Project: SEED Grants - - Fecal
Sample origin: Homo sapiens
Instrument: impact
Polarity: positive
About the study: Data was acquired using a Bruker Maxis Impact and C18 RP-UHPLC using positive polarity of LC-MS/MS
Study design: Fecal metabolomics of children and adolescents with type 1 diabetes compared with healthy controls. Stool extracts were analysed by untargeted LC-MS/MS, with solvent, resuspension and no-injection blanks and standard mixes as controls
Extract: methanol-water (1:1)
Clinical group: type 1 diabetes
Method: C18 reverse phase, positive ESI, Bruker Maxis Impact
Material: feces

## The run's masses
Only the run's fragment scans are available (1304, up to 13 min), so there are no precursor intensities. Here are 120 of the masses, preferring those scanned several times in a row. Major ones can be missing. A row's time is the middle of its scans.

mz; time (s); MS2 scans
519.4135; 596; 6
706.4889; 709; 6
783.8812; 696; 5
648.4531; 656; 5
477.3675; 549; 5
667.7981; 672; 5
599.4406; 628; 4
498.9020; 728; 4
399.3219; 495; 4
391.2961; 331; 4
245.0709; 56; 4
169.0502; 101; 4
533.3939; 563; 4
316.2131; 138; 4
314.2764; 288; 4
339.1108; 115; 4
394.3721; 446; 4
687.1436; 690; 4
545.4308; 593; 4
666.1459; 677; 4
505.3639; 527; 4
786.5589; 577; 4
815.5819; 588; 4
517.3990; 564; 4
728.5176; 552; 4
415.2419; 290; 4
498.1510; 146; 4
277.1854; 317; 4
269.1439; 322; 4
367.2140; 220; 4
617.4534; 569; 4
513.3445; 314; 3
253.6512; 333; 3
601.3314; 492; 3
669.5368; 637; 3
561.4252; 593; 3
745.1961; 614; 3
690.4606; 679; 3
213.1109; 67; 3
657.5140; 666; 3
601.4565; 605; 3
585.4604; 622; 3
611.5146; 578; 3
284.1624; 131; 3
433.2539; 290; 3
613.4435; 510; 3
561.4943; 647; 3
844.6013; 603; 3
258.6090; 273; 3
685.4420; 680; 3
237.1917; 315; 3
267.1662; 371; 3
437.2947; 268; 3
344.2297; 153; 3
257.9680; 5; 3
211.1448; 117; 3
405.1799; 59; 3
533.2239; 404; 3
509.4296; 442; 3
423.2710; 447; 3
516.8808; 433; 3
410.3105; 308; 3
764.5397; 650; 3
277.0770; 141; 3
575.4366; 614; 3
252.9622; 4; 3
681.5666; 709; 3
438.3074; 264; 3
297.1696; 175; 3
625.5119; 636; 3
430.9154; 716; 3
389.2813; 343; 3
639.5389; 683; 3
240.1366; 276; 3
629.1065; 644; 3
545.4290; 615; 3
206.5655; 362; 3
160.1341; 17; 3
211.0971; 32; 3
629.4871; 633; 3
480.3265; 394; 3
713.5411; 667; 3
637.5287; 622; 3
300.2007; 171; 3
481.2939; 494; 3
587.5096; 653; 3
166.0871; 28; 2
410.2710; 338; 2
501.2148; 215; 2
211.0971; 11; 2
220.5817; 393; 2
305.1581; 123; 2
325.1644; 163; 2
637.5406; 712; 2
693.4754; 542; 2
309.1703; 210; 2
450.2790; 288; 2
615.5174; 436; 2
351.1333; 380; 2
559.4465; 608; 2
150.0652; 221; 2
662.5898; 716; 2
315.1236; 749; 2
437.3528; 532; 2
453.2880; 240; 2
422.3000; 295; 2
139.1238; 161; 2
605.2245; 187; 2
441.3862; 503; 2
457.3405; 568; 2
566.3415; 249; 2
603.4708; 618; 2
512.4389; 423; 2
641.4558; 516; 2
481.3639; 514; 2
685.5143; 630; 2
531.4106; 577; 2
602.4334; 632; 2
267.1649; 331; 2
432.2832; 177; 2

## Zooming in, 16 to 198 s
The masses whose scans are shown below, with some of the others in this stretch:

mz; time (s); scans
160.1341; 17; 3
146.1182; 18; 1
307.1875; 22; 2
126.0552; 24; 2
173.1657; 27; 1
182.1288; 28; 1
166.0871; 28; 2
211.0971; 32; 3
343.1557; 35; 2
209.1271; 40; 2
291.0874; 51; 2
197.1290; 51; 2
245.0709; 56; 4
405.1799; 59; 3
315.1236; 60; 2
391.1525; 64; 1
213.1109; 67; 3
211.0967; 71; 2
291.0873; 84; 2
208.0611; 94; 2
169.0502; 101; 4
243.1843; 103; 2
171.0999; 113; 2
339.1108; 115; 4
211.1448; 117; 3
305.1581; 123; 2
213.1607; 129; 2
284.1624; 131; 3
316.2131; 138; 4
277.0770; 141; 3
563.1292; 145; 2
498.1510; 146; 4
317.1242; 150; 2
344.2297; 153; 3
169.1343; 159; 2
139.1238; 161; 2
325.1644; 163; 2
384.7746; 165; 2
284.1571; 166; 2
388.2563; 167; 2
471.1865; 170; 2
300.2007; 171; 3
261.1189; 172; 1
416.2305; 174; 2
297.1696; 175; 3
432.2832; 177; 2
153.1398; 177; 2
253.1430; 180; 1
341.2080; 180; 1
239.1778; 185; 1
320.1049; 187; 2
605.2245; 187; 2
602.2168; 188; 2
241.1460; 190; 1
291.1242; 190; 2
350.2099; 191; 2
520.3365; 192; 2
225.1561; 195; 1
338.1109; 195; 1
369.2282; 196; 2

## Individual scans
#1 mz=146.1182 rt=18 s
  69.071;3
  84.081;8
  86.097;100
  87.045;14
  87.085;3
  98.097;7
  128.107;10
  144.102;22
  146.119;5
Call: Composition C7H16NO2+; not identified further. Estimated probability 0.99.

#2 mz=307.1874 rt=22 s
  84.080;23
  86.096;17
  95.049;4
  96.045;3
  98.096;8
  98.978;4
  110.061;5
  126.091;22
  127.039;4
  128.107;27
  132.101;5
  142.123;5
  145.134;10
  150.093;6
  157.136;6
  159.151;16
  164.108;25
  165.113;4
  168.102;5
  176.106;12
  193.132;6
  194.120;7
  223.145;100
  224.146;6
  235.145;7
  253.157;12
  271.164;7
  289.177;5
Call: Ion C13H27N2O6+, likely [M+H]+ of C13H26N2O6; structure open. Estimated probability 0.95. Likely class: Organooxygen compounds.
Ranked candidates for C13H26N2O6 [M+H]+: CC(=O)NCCCCCNCC(=O)C(O)C(O)C(O)CO (in silico): 0.18; CC(=O)NCCCCCNCC1(O)OC(CO)C(O)C1O (in silico): 0.03; none of these: 0.79

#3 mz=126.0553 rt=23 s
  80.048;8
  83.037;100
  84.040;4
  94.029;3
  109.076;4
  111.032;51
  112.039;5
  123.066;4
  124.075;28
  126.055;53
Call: Ion C6H8NO2+, likely [M+H]+ of C6H7NO2; structure open. Estimated probability 0.97.

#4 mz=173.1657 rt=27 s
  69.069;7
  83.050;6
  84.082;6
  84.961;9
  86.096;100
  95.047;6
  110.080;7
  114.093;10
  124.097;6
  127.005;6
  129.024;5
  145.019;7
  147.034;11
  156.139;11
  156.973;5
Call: Ion C9H21N2O+, likely [M+H]+ of C9H20N2O; structure open. Estimated probability 0.83.

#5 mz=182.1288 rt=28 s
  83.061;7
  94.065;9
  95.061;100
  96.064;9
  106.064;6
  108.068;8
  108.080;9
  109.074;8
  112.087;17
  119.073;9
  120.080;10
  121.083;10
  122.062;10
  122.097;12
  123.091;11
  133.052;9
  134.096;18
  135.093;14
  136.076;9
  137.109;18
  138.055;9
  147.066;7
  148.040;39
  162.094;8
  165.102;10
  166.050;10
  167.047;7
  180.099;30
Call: Ion C9H16N3O+, likely [M+H]+ of C9H15N3O; structure open. Estimated probability 0.78.
Ranked candidates for C9H15N3O [M+H]+: histamine-C4:0, CCCC(=O)NCCc1ncc[nH]1: 0.22; none of these: 0.78

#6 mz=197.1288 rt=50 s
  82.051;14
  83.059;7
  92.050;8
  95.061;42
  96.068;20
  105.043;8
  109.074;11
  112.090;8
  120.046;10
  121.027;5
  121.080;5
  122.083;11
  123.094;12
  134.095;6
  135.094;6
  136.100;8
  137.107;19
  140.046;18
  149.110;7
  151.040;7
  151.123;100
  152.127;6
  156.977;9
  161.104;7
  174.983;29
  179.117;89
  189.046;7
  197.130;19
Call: Ion C10H17N2O2+, likely [M+H]+ of C10H16N2O2; structure open. Estimated probability 0.95.
Ranked candidates for C10H16N2O2 [M+H]+: 7-(1H-imidazol-2-yl)heptanoic acid, O=C(O)CCCCCCc1ncc[nH]1: 0.15; 7-(1H-imidazol-5-yl)heptanoic acid, O=C(O)CCCCCCc1cnc[nH]1: 0.08; none of these: 0.77

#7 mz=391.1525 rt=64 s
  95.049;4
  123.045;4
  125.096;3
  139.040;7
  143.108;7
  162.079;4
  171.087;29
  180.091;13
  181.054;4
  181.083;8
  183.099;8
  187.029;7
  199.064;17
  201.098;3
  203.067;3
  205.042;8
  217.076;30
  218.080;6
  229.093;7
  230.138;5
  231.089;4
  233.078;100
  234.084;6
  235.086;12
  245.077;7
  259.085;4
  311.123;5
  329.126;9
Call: No confident match or formula.

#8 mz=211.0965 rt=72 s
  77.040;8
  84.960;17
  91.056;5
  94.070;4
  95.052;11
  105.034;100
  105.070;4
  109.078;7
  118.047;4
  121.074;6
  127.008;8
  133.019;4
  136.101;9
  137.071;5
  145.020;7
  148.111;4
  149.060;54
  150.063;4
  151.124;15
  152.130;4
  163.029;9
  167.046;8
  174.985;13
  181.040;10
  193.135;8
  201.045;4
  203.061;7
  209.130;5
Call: Ion C11H15O4+, likely [M+H]+ of C11H14O4; structure open. Estimated probability 0.94. Likely class: Benzene and substituted derivatives.
Ranked candidates for C11H14O4 [M+H]+: 2-(2-Hydroxyethoxy)ethyl benzoate, O=C(OCCOCCO)c1ccccc1: 0.38; 2-(methoxymethoxy)ethyl benzoate, COCOCCOC(=O)c1ccccc1: 0.26; 2-(1-hydroxyethoxy)ethyl benzoate, CC(O)OCCOC(=O)c1ccccc1: 0.03; none of these: 0.33

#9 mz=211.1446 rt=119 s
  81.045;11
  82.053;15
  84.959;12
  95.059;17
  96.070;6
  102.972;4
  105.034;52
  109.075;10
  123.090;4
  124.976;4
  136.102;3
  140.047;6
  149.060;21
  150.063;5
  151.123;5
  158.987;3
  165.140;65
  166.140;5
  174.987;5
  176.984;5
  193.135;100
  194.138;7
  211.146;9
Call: Ion C11H19N2O2+, likely [M+H]+ of C11H18N2O2; structure open. Estimated probability 0.98.
Ranked candidates for C11H18N2O2 [M+H]+: 8-(1H-imidazol-2-yl)octanoic acid, O=C(O)CCCCCCCc1ncc[nH]1: 0.14; 8-(1H-imidazol-5-yl)octanoic acid, O=C(O)CCCCCCCc1cnc[nH]1: 0.07; 7-(1-methylimidazol-2-yl)heptanoic acid, Cn1ccnc1CCCCCCC(=O)O: 0.04; none of these: 0.75

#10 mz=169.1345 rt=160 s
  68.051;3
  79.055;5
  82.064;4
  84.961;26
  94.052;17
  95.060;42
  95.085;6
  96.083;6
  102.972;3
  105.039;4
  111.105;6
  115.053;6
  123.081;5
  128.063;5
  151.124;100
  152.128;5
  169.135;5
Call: Ion C9H17N2O+, likely [M+H]+ of C9H16N2O; structure open. Estimated probability 0.98.
Ranked candidates for C9H16N2O [M+H]+: (2-pentyl-1H-imidazol-5-yl)methanol, CCCCCc1ncc(CO)[nH]1: 0.49; (5-pentyl-1H-imidazol-2-yl)methanol, CCCCCc1cnc(CO)[nH]1: 0.08; [2-(3-methylbutyl)-1H-imidazol-5-yl]methanol, CC(C)CCc1ncc(CO)[nH]1: 0.03; none of these: 0.40

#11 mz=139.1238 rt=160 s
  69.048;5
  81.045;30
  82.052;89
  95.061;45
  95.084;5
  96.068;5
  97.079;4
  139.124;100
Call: Ion C8H15N2+, likely [M+H]+ of C8H14N2; structure open. Estimated probability 1.00.

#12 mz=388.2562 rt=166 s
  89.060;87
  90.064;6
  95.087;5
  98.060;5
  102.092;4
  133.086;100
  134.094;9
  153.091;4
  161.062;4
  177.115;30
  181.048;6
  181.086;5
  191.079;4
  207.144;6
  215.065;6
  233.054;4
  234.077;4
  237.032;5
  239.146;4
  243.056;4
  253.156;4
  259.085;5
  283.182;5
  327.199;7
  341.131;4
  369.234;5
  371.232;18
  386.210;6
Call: Composition C16H38NO9+; not identified further. Estimated probability 0.99. Likely class: Organooxygen compounds.

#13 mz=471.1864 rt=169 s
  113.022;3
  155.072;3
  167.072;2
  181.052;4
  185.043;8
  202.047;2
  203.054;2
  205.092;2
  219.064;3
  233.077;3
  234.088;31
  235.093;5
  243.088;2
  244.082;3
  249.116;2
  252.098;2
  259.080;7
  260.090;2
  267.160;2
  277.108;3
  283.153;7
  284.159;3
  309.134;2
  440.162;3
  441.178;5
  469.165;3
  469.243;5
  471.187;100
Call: Ion C20H32NaO11+, likely [M+Na]+ of C20H32O11; structure open. Estimated probability 0.96.
Ranked candidates for C20H32O11 [M+Na]+: COc1cc(CCCO)cc(OC)c1OC(CO)COC1OC(CO)C(O)C(O)C1O (in silico): 0.16; COc1cc(OC(CO)COC2OC(CO)C(O)C(O)C2O)c(OC)cc1CCCO: 0.08; none of these: 0.76

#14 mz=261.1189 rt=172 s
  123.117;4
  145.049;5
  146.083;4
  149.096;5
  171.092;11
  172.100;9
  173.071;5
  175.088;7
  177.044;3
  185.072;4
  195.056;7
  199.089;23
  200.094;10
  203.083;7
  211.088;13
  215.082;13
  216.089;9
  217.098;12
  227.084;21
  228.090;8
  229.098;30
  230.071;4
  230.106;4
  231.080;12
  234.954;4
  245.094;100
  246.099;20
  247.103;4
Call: Ion formula probably C12H18N2NaO3+. Another ion of the same compound would help confirm this. Some main peaks are unassigned, so the spectrum may be mixed.

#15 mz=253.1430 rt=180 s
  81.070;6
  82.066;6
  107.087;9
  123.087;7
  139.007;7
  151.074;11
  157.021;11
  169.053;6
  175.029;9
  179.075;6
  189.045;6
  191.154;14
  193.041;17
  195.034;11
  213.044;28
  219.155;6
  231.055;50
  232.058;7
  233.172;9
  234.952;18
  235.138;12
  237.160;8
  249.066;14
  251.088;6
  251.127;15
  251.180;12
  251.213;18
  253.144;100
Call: Mass differences fit H2S to 219.155, C6H10O4 to 107.087. Fragments with one fitting formula: 107.087 C8H11+.

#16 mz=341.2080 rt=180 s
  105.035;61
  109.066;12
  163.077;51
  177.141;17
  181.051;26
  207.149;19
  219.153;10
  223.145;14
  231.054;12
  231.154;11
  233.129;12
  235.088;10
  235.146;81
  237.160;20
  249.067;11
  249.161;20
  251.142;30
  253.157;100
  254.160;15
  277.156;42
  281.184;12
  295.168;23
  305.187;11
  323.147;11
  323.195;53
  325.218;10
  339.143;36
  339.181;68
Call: Mass differences fit H2O to 323.195, 2 H2O to 305.187, C2H6O to 295.168, C2H4O2 to 281.184.

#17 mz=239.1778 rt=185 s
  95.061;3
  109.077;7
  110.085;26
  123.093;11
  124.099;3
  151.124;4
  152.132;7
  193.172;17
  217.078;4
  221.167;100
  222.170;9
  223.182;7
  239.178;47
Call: Ion C13H23N2O2+, likely [M+H]+ of C13H22N2O2; structure open. Estimated probability 0.95.

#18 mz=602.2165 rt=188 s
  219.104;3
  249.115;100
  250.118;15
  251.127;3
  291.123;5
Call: Candidate ion formulas, none certain: C37H32NO7+ 0.08.

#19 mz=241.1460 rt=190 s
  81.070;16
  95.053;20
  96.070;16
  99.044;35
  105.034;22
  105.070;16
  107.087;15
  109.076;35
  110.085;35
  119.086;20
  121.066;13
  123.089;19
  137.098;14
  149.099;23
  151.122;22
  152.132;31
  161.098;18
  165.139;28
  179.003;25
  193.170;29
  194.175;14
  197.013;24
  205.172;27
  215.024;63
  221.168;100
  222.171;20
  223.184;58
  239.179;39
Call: Ion formula probably C13H21O4+. The call may need more than this one scan. Some main peaks are unassigned, so the spectrum may be mixed.

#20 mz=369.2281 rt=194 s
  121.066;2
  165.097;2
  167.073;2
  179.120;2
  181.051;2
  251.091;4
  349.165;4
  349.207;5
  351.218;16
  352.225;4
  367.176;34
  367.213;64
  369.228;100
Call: Ion formula probably C18H34NaO6+.

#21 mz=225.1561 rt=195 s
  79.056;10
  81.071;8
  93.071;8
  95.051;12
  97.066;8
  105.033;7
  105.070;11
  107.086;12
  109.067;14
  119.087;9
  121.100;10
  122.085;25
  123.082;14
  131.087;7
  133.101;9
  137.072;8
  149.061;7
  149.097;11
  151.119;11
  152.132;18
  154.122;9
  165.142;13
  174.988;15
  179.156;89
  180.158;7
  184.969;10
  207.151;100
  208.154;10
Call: No confident match or formula.

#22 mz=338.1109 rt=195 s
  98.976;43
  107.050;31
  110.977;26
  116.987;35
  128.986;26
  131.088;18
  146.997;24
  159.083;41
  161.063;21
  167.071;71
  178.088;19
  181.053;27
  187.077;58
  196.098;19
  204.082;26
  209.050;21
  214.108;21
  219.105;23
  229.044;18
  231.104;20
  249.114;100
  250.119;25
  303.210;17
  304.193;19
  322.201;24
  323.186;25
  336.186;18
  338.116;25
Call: Candidate ion formulas, none certain: C13H24NO5S2+ 0.24.

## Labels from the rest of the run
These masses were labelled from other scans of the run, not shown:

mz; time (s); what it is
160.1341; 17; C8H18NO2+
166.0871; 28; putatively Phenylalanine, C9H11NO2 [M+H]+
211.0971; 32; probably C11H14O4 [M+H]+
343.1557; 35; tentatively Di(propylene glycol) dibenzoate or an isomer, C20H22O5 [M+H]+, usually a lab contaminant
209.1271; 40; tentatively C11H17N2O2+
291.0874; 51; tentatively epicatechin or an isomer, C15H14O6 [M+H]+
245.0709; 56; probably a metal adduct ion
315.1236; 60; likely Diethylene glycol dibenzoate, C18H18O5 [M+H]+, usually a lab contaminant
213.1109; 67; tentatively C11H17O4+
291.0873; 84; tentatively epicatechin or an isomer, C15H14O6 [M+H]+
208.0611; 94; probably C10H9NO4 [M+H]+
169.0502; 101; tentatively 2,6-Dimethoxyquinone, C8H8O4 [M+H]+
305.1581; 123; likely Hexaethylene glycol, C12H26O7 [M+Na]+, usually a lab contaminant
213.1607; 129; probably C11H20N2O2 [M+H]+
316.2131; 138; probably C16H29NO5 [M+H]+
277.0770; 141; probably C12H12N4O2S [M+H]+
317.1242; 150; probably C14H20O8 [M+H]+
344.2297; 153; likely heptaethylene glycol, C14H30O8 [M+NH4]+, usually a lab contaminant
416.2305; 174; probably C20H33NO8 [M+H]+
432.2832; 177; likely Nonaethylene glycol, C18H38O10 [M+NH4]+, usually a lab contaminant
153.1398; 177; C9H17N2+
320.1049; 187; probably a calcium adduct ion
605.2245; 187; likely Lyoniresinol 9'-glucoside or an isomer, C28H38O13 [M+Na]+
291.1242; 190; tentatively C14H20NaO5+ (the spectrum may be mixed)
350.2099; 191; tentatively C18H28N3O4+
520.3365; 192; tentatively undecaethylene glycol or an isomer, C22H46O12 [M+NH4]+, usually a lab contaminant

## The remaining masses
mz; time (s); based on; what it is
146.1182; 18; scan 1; C7H16NO2+
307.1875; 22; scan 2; probably C13H26N2O6 [M+H]+
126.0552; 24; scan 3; probably C6H7NO2 [M+H]+
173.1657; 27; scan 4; probably C9H20N2O [M+H]+
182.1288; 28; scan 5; probably C9H15N3O [M+H]+
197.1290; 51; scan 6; probably C10H16N2O2 [M+H]+
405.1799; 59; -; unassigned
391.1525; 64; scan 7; unassigned
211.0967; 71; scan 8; probably C11H14O4 [M+H]+
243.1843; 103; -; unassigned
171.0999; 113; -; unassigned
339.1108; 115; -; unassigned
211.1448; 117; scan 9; probably C11H18N2O2 [M+H]+
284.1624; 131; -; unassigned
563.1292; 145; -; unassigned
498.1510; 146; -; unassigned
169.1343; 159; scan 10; probably C9H16N2O [M+H]+
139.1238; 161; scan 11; probably C8H14N2 [M+H]+
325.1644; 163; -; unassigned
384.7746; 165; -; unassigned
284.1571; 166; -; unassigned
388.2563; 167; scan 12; C16H38NO9+
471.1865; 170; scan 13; probably C20H32O11 [M+Na]+
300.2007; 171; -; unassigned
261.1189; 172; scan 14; tentatively C12H18N2NaO3+ (the spectrum may be mixed)
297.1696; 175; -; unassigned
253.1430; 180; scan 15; unassigned
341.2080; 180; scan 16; unassigned
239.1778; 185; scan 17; probably C13H22N2O2 [M+H]+
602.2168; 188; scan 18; unassigned
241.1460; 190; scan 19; tentatively C13H21O4+ (the spectrum may be mixed)
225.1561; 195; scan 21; unassigned
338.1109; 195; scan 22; unassigned
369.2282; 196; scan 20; tentatively C18H34NaO6+